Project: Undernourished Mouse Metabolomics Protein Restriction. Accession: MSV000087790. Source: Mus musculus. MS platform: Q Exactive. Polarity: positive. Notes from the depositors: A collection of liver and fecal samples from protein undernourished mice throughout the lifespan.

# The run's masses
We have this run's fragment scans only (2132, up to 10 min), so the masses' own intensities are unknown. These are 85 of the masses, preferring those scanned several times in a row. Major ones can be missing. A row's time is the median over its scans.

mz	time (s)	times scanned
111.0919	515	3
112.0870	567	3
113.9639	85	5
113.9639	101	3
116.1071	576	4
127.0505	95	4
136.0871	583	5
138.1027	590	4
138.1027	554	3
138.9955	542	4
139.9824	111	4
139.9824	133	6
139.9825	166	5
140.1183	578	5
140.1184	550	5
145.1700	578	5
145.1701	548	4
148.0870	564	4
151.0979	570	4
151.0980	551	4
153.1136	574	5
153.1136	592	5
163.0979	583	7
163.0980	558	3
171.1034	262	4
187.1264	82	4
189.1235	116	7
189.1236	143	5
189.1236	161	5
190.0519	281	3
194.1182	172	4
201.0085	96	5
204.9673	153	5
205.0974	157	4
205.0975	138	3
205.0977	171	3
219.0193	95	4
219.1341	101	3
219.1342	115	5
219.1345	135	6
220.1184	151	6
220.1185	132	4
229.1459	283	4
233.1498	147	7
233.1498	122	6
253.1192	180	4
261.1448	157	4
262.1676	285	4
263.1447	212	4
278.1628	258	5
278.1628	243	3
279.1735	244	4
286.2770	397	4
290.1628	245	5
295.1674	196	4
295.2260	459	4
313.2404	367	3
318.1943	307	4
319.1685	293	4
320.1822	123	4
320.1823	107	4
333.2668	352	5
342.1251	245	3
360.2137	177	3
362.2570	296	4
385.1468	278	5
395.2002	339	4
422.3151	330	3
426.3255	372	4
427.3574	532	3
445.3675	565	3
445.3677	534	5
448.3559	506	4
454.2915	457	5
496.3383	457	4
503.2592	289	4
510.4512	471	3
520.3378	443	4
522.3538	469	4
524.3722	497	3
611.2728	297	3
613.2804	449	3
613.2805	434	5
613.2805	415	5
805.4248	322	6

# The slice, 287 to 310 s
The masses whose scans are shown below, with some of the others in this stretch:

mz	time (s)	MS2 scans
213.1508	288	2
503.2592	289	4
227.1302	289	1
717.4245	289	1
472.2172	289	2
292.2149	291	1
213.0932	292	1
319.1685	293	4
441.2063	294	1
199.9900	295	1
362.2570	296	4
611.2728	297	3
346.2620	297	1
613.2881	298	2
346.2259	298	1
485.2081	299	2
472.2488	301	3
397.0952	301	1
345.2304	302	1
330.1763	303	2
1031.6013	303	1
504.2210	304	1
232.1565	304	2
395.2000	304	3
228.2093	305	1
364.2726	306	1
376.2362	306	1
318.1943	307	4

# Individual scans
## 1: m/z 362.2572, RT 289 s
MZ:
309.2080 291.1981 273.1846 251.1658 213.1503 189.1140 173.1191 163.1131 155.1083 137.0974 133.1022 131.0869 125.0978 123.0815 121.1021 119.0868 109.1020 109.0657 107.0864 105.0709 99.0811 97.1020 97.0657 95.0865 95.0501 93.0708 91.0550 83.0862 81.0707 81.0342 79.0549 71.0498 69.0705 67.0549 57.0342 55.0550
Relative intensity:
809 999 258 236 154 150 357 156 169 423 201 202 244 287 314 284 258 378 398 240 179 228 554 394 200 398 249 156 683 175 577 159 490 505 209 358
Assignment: Ion C18H36NO6+, likely [M+NH4]+ of C18H32O6; structure open. A better scan would help confirm this. (p = 0.87).
Annotated peaks:
  55.0550 C4H7+
  57.0342 C3H5O+
  67.0549 C5H7+
  69.0705 C5H9+
  71.0498 C4H7O+
  79.0549 C6H7+
  81.0342 C5H5O+
  81.0707 C6H9+
  83.0862 C6H11+
  91.0550 C7H7+
  93.0708 C7H9+
  95.0501 C6H7O+
  95.0865 C7H11+
  97.0657 C6H9O+
  97.1020 C7H13+
  99.0811 C6H11O+
  105.0709 C8H9+
  107.0864 C8H11+
  109.0657 C7H9O+
  109.1020 C8H13+
  119.0868 C9H11+
  121.1021 C9H13+
  123.0815 C8H11O+
  125.0978 C8H13O+
  131.0869 C10H11+
  133.1022 C10H13+
  137.0974 C9H13O+
  155.1083 C9H15O2+
  163.1131 C11H15O+
  173.1191 C9H17O3+
  189.1140 C9H17O4+
  213.1503 C12H21O3+
  251.1658 C15H23O3+
  273.1846 C18H25O2+
  291.1981 C18H27O3+
  309.2080 C18H29O4+ (2 H2O + NH3 lost)
Structure candidates for C18H32O6 [M+NH4]+, most likely first:
  delta14-10-PhytoF, CCC(O)C=CC1OC(C(O)CCCCCCCC(=O)O)CC1O, p=0.10
  delta14-9-PhytoF, CCC(O)C=CC(O)C1CC(O)C(CCCCCCCC(=O)O)O1, p=0.05
  FA 18:2+4O, CCC(O)C1CC(O)C(C=CC(O)CCCCCCCC(=O)O)O1, p=0.05
  delta10-13-PhytoF, CCC1OC(C(O)C=CC(O)CCCCCCCC(=O)O)CC1O, p=0.04
  not listed, p=0.76

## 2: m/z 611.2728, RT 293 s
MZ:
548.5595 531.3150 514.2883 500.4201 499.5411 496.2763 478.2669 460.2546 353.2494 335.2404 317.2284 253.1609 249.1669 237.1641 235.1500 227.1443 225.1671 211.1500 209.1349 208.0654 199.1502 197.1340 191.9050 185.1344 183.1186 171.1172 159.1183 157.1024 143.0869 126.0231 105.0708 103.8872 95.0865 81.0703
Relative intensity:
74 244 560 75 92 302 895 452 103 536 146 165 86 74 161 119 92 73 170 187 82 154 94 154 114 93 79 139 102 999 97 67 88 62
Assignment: Ion C26H47N2O10S2+, likely [M+NH4]+ of C26H43NO10S2; structure open. A better scan would help confirm this. (p = 0.74).
Annotated peaks:
  81.0703 C6H9+
  95.0865 C7H11+
  105.0708 C8H9+
  126.0231 C2H8NO3S+
  143.0869 C11H11+
  157.1024 C12H13+
  159.1183 C12H15+
  171.1172 C13H15+
  208.0654 C7H14NO4S+
  225.1671 C14H25S+
  496.2763 C23H46NO6S2+
  514.2883 C26H44NO7S+ (H3NO3S lost)
  531.3150 C26H47N2O7S+ (SO3 lost)

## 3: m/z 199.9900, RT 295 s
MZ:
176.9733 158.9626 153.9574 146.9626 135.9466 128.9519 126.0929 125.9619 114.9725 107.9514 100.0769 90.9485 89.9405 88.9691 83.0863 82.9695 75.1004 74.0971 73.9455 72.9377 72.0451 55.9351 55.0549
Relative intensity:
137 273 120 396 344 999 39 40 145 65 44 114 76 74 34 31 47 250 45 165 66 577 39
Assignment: Reads as inorganic or metal-containing ion. (p = 0.80)

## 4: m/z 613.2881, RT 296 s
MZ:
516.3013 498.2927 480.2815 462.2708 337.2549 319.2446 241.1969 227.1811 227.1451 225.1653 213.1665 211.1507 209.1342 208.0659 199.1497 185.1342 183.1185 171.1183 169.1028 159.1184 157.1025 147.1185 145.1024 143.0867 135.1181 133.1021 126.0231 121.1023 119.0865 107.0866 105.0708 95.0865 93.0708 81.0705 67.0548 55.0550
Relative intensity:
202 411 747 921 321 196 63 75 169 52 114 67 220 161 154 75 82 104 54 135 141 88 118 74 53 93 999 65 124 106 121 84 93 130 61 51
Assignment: [M+NH4]+ of C26H45NO10S2; a weak lead is 3-Sulfocholyltaurine, CC(CCC(=O)NCCS(=O)(=O)O)C1CCC2C3C(O)CC4CC(OS(=O)(=O)O)CCC4(C)C3CC(O)C12C or something close to it. (p = 0.52). Likely class: Steroids and steroid derivatives.
Annotated peaks:
  55.0550 C4H7+
  67.0548 C5H7+
  81.0705 C6H9+
  93.0708 C7H9+
  95.0865 C7H11+
  105.0708 C8H9+
  107.0866 C8H11+
  119.0865 C9H11+
  121.1023 C9H13+
  126.0231 C2H8NO3S+
  133.1021 C10H13+
  135.1181 C10H15+
  143.0867 C11H11+
  145.1024 C11H13+
  147.1185 C11H15+
  157.1025 C12H13+
  159.1184 C12H15+
  169.1028 C13H13+
  171.1183 C13H15+
  208.0659 C7H14NO4S+
  498.2927 C23H48NO6S2+
  516.3013 C26H46NO7S+ (H3NO3S lost)
Structure candidates for C26H45NO10S2 [M+NH4]+, most likely first:
  3-Sulfocholyltaurine, CC(CCC(=O)NCCS(=O)(=O)O)C1CCC2C3C(O)CC4CC(OS(=O)(=O)O)CCC4(C)C3CC(O)C12C, p=0.26
  CC(CCC(=O)NCCS(=O)(=O)O)C1CCC2C3C(OS(=O)(=O)O)CC4CC(O)CCC4(C)C3CC(O)C12C, p=0.16
  not listed, p=0.58

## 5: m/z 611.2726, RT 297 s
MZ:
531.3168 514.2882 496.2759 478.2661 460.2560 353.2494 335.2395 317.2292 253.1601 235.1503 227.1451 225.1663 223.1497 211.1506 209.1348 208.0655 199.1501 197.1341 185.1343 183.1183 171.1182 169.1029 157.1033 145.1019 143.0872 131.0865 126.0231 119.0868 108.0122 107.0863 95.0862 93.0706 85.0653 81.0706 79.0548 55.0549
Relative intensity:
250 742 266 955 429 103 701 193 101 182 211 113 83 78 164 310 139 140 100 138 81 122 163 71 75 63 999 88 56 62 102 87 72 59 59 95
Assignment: Ion formula probably C26H47N2O10S2+. A better scan would help confirm this. (p = 0.60).
Annotated peaks:
  55.0549 C4H7+
  79.0548 C6H7+
  81.0706 C6H9+
  85.0653 C5H9O+
  93.0706 C7H9+
  95.0862 C7H11+
  107.0863 C8H11+
  108.0122 C2H6NO2S+
  119.0868 C9H11+
  126.0231 C2H8NO3S+
  131.0865 C10H11+
  145.1019 C11H13+
  171.1182 C13H15+
  183.1183 C14H15+
  208.0655 C7H14NO4S+
  496.2759 C23H46NO6S2+
  514.2882 C26H44NO7S+ (H3NO3S lost)
  531.3168 C26H47N2O7S+ (SO3 lost)

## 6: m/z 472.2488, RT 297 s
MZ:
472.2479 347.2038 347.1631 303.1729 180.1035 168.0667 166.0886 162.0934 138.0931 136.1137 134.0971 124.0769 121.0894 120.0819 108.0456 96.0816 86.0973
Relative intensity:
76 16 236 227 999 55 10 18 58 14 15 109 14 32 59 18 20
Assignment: Ion formula probably C25H34N3O6+. A better scan would help confirm this. (p = 0.53).
Annotated peaks:
  108.0456 C6H6NO+
  124.0769 C7H10NO+
  138.0931 C8H12NO+
  168.0667 C8H10NO3+
  180.1035 C10H14NO2+
  472.2479 C25H34N3O6+ precursor

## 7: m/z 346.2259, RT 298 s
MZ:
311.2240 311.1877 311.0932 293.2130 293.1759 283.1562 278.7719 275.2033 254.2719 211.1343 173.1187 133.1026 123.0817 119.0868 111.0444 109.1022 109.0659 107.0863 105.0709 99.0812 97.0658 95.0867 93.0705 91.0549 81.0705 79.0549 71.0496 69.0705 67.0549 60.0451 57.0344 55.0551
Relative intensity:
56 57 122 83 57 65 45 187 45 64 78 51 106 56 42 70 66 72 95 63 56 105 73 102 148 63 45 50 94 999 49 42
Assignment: Ion formula probably C17H32NO6+. A better scan would help confirm this. (p = 0.65).
Annotated peaks:
  55.0551 C4H7+
  57.0344 C3H5O+
  60.0451 C2H6NO+
  67.0549 C5H7+
  69.0705 C5H9+
  71.0496 C4H7O+
  79.0549 C6H7+
  81.0705 C6H9+
  91.0549 C7H7+
  93.0705 C7H9+
  95.0867 C7H11+
  97.0658 C6H9O+
  99.0812 C6H11O+
  105.0709 C8H9+
  107.0863 C8H11+
  109.0659 C7H9O+
  109.1022 C8H13+
  111.0444 C6H7O2+
  119.0868 C9H11+
  123.0817 C8H11O+
  133.1026 C10H13+
  173.1187 C9H17O3+
  211.1343 C12H19O3+
  283.1562 C15H23O5+
  293.1759 C17H25O4+ (2 H2O + NH3 lost)
  311.1877 C17H27O5+ (H2O + NH3 lost)

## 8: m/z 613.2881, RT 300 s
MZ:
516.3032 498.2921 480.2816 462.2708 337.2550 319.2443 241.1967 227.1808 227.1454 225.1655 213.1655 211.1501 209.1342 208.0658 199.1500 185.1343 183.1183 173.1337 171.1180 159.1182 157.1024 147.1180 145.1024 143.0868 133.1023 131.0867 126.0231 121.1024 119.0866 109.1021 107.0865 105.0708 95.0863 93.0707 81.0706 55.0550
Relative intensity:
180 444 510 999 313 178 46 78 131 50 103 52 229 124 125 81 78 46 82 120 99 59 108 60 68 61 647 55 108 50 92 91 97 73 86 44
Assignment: [M+NH4]+ of C26H45NO10S2; a weak lead is 3-Sulfocholyltaurine, CC(CCC(=O)NCCS(=O)(=O)O)C1CCC2C3C(O)CC4CC(OS(=O)(=O)O)CCC4(C)C3CC(O)C12C or something close to it. (p = 0.52). Likely class: Steroids and steroid derivatives.
Annotated peaks:
  55.0550 C4H7+
  81.0706 C6H9+
  93.0707 C7H9+
  95.0863 C7H11+
  105.0708 C8H9+
  107.0865 C8H11+
  109.1021 C8H13+
  119.0866 C9H11+
  121.1024 C9H13+
  126.0231 C2H8NO3S+
  131.0867 C10H11+
  133.1023 C10H13+
  143.0868 C11H11+
  145.1024 C11H13+
  147.1180 C11H15+
  157.1024 C12H13+
  159.1182 C12H15+
  171.1180 C13H15+
  173.1337 C13H17+
  183.1183 C14H15+
  208.0658 C7H14NO4S+
  498.2921 C23H48NO6S2+
  516.3032 C26H46NO7S+ (H3NO3S lost)
Structure candidates for C26H45NO10S2 [M+NH4]+, most likely first:
  3-Sulfocholyltaurine, CC(CCC(=O)NCCS(=O)(=O)O)C1CCC2C3C(O)CC4CC(OS(=O)(=O)O)CCC4(C)C3CC(O)C12C, p=0.26
  CC(CCC(=O)NCCS(=O)(=O)O)C1CCC2C3C(OS(=O)(=O)O)CC4CC(O)CCC4(C)C3CC(O)C12C, p=0.16
  not listed, p=0.58

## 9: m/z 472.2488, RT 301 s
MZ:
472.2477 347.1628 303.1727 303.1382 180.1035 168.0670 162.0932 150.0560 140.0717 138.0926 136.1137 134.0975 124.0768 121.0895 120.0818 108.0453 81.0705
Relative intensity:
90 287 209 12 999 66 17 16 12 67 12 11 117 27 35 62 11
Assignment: Ion formula probably C25H34N3O6+. A better scan would help confirm this. (p = 0.70).
Annotated peaks:
  108.0453 C6H6NO+
  124.0768 C7H10NO+
  138.0926 C8H12NO+
  168.0670 C8H10NO3+
  180.1035 C10H14NO2+
  472.2477 C25H34N3O6+ precursor

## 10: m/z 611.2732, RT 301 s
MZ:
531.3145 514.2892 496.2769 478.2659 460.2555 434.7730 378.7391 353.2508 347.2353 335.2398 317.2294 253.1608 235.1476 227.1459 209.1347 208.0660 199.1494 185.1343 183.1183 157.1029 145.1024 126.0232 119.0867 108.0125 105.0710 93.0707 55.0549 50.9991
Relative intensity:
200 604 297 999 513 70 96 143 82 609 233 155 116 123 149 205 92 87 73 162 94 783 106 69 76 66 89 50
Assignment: Ion C26H47N2O10S2+, likely [M+NH4]+ of C26H43NO10S2; structure open. A better scan would help confirm this. (p = 0.71).
Annotated peaks:
  55.0549 C4H7+
  93.0707 C7H9+
  105.0710 C8H9+
  108.0125 C2H6NO2S+
  119.0867 C9H11+
  126.0232 C2H8NO3S+
  145.1024 C11H13+
  157.1029 C12H13+
  183.1183 C14H15+
  199.1494 C15H19+
  208.0660 C7H14NO4S+
  496.2769 C23H46NO6S2+
  531.3145 C26H47N2O7S+ (SO3 lost)

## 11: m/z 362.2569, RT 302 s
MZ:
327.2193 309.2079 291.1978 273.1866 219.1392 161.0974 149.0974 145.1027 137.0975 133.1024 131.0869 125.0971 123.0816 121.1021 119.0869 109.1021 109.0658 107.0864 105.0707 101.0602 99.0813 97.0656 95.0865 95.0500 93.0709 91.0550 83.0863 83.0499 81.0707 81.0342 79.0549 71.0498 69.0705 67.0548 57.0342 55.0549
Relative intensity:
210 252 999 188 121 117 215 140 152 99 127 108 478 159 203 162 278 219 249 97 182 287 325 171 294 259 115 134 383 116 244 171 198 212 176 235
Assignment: Ion C18H36NO6+, likely [M+NH4]+ of C18H32O6; structure open. A better scan would help confirm this. (p = 0.91).
Annotated peaks:
  55.0549 C4H7+
  57.0342 C3H5O+
  67.0548 C5H7+
  69.0705 C5H9+
  71.0498 C4H7O+
  79.0549 C6H7+
  81.0342 C5H5O+
  81.0707 C6H9+
  83.0499 C5H7O+
  83.0863 C6H11+
  91.0550 C7H7+
  93.0709 C7H9+
  95.0500 C6H7O+
  95.0865 C7H11+
  97.0656 C6H9O+
  99.0813 C6H11O+
  101.0602 C5H9O2+
  105.0707 C8H9+
  107.0864 C8H11+
  109.0658 C7H9O+
  109.1021 C8H13+
  119.0869 C9H11+
  121.1021 C9H13+
  123.0816 C8H11O+
  125.0971 C8H13O+
  131.0869 C10H11+
  133.1024 C10H13+
  137.0975 C9H13O+
  145.1027 C11H13+
  149.0974 C10H13O+
  161.0974 C11H13O+
  273.1866 C18H25O2+
  291.1978 C18H27O3+
  309.2079 C18H29O4+ (2 H2O + NH3 lost)
  327.2193 C18H31O5+ (H2O + NH3 lost)
Structure candidates for C18H32O6 [M+NH4]+, most likely first:
  delta14-10-PhytoF, CCC(O)C=CC1OC(C(O)CCCCCCCC(=O)O)CC1O, p=0.11
  delta14-9-PhytoF, CCC(O)C=CC(O)C1CC(O)C(CCCCCCCC(=O)O)O1, p=0.06
  FA 18:2+4O, CCC(O)C1CC(O)C(C=CC(O)CCCCCCCC(=O)O)O1, p=0.05
  delta10-13-PhytoF, CCC1OC(C(O)C=CC(O)CCCCCCCC(=O)O)CC1O, p=0.04
  not listed, p=0.74

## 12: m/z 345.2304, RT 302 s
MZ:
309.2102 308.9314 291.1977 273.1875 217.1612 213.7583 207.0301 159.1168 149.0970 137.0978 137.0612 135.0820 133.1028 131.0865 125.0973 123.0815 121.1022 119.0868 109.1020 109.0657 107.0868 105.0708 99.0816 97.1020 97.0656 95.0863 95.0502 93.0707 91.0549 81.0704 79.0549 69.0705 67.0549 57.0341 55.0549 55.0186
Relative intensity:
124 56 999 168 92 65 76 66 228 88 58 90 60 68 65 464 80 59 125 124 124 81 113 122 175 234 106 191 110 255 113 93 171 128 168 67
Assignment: Ion formula probably C18H33O6+. Another ion of the same compound would help confirm this. (p = 0.82).
Annotated peaks:
  55.0186 C3H3O+
  55.0549 C4H7+
  57.0341 C3H5O+
  67.0549 C5H7+
  69.0705 C5H9+
  79.0549 C6H7+
  81.0704 C6H9+
  91.0549 C7H7+
  93.0707 C7H9+
  95.0502 C6H7O+
  95.0863 C7H11+
  97.0656 C6H9O+
  97.1020 C7H13+
  99.0816 C6H11O+
  105.0708 C8H9+
  107.0868 C8H11+
  109.0657 C7H9O+
  109.1020 C8H13+
  119.0868 C9H11+
  121.1022 C9H13+
  123.0815 C8H11O+
  125.0973 C8H13O+
  131.0865 C10H11+
  133.1028 C10H13+
  135.0820 C9H11O+
  137.0612 C8H9O2+
  137.0978 C9H13O+
  149.0970 C10H13O+
  159.1168 C12H15+
  217.1612 C15H21O+
  273.1875 C18H25O2+
  291.1977 C18H27O3+ (3 H2O lost)
  309.2102 C18H29O4+ (2 H2O lost)

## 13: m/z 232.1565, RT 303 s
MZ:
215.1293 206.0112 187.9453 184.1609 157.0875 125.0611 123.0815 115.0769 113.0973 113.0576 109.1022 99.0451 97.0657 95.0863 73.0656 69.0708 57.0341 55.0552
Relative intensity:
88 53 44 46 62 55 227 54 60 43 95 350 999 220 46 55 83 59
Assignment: Ion formula probably C11H22NO4+. A better scan would help confirm this. (p = 0.63).
Annotated peaks:
  55.0552 C4H7+
  57.0341 C3H5O+
  69.0708 C5H9+
  73.0656 C4H9O+
  95.0863 C7H11+
  97.0657 C6H9O+
  99.0451 C5H7O2+
  109.1022 C8H13+
  113.0973 C7H13O+
  115.0769 C6H11O2+
  123.0815 C8H11O+
  125.0611 C7H9O2+
  157.0875 C8H13O3+ (C3H9NO lost)
  215.1293 C11H19O4+ (NH3 lost)

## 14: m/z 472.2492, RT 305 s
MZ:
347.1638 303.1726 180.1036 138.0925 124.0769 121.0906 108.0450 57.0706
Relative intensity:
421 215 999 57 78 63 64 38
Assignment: Ion formula probably C25H34N3O6+. A better scan would help confirm this. (p = 0.67).
Annotated peaks:
  108.0450 C6H6NO+
  124.0769 C7H10NO+
  138.0925 C8H12NO+
  180.1036 C10H14NO2+

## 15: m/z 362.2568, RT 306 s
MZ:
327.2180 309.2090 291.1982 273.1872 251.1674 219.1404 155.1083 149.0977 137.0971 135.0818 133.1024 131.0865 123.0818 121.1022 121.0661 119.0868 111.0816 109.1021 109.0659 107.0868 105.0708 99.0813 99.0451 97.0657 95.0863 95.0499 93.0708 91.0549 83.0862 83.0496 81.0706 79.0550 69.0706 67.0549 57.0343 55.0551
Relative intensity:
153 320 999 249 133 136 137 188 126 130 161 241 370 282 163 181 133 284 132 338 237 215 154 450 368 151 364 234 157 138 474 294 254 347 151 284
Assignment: Ion C18H36NO6+, likely [M+NH4]+ of C18H32O6; structure open. (p = 0.98).
Annotated peaks:
  55.0551 C4H7+
  57.0343 C3H5O+
  67.0549 C5H7+
  69.0706 C5H9+
  79.0550 C6H7+
  81.0706 C6H9+
  83.0496 C5H7O+
  83.0862 C6H11+
  91.0549 C7H7+
  93.0708 C7H9+
  95.0499 C6H7O+
  95.0863 C7H11+
  97.0657 C6H9O+
  99.0451 C5H7O2+
  99.0813 C6H11O+
  105.0708 C8H9+
  107.0868 C8H11+
  109.0659 C7H9O+
  109.1021 C8H13+
  111.0816 C7H11O+
  119.0868 C9H11+
  121.0661 C8H9O+
  121.1022 C9H13+
  123.0818 C8H11O+
  131.0865 C10H11+
  133.1024 C10H13+
  135.0818 C9H11O+
  137.0971 C9H13O+
  149.0977 C10H13O+
  155.1083 C9H15O2+
  251.1674 C15H23O3+
  273.1872 C18H25O2+
  291.1982 C18H27O3+
  309.2090 C18H29O4+ (2 H2O + NH3 lost)
  327.2180 C18H31O5+ (H2O + NH3 lost)
Structure candidates for C18H32O6 [M+NH4]+, most likely first:
  delta14-10-PhytoF, CCC(O)C=CC1OC(C(O)CCCCCCCC(=O)O)CC1O, p=0.12
  delta14-9-PhytoF, CCC(O)C=CC(O)C1CC(O)C(CCCCCCCC(=O)O)O1, p=0.06
  FA 18:2+4O, CCC(O)C1CC(O)C(C=CC(O)CCCCCCCC(=O)O)O1, p=0.06
  delta10-13-PhytoF, CCC1OC(C(O)C=CC(O)CCCCCCCC(=O)O)CC1O, p=0.05
  not listed, p=0.71

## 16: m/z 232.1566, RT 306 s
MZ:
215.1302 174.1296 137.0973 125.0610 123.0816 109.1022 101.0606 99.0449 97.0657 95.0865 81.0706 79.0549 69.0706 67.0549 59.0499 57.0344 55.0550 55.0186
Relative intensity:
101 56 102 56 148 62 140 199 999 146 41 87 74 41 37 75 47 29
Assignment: Ion formula probably C11H22NO4+. A better scan would help confirm this. (p = 0.50).
Annotated peaks:
  55.0550 C4H7+
  57.0344 C3H5O+
  67.0549 C5H7+
  69.0706 C5H9+
  79.0549 C6H7+
  81.0706 C6H9+
  95.0865 C7H11+
  97.0657 C6H9O+
  99.0449 C5H7O2+
  101.0606 C5H9O2+
  109.1022 C8H13+
  123.0816 C8H11O+
  125.0610 C7H9O2+
  137.0973 C9H13O+
  215.1302 C11H19O4+ (NH3 lost)

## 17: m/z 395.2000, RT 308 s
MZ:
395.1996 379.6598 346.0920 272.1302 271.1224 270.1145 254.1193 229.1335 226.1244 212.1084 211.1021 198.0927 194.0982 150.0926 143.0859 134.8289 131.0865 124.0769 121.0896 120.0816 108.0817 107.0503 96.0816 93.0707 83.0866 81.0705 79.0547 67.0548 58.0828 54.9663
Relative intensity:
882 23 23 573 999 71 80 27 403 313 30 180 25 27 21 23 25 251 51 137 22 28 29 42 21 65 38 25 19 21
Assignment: Ion formula probably C23H27N2O4+. A better scan would help confirm this. (p = 0.76).
Annotated peaks:
  81.0705 C6H9+
  93.0707 C7H9+
  120.0816 C8H10N+
  124.0769 C7H10NO+
  198.0927 C13H12NO+
  212.1084 C14H14NO+
  226.1244 C15H16NO+
  254.1193 C16H16NO2+
  270.1145 C16H16NO3+
  272.1302 C16H18NO3+
  395.1996 C23H27N2O4+ precursor

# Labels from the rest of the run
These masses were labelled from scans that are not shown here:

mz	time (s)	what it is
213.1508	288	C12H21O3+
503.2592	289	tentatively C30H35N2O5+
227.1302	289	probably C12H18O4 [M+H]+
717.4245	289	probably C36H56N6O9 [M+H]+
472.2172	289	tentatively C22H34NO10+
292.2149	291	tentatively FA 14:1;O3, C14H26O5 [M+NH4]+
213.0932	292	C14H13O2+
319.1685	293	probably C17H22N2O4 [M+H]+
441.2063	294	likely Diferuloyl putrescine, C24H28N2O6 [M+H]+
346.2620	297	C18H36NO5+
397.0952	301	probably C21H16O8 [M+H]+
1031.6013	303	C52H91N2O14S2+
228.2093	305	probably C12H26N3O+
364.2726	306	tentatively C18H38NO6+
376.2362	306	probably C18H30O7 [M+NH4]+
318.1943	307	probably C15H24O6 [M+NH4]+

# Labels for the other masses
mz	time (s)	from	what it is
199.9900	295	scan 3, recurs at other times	probably an inorganic or metal-containing ion (perhaps background, or a peak's tail)
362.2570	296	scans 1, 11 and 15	probably C18H32O6 [M+NH4]+
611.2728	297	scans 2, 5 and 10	probably C26H43NO10S2 [M+NH4]+
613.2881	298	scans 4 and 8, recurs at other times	tentatively 3-Sulfocholyltaurine or an isomer, C26H45NO10S2 [M+NH4]+ (perhaps background, or a peak's tail)
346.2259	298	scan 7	tentatively C17H32NO6+
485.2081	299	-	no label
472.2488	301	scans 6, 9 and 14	tentatively C25H34N3O6+
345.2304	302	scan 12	tentatively C18H33O6+
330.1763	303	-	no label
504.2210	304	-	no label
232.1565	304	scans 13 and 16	tentatively C11H22NO4+
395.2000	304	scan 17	tentatively C23H27N2O4+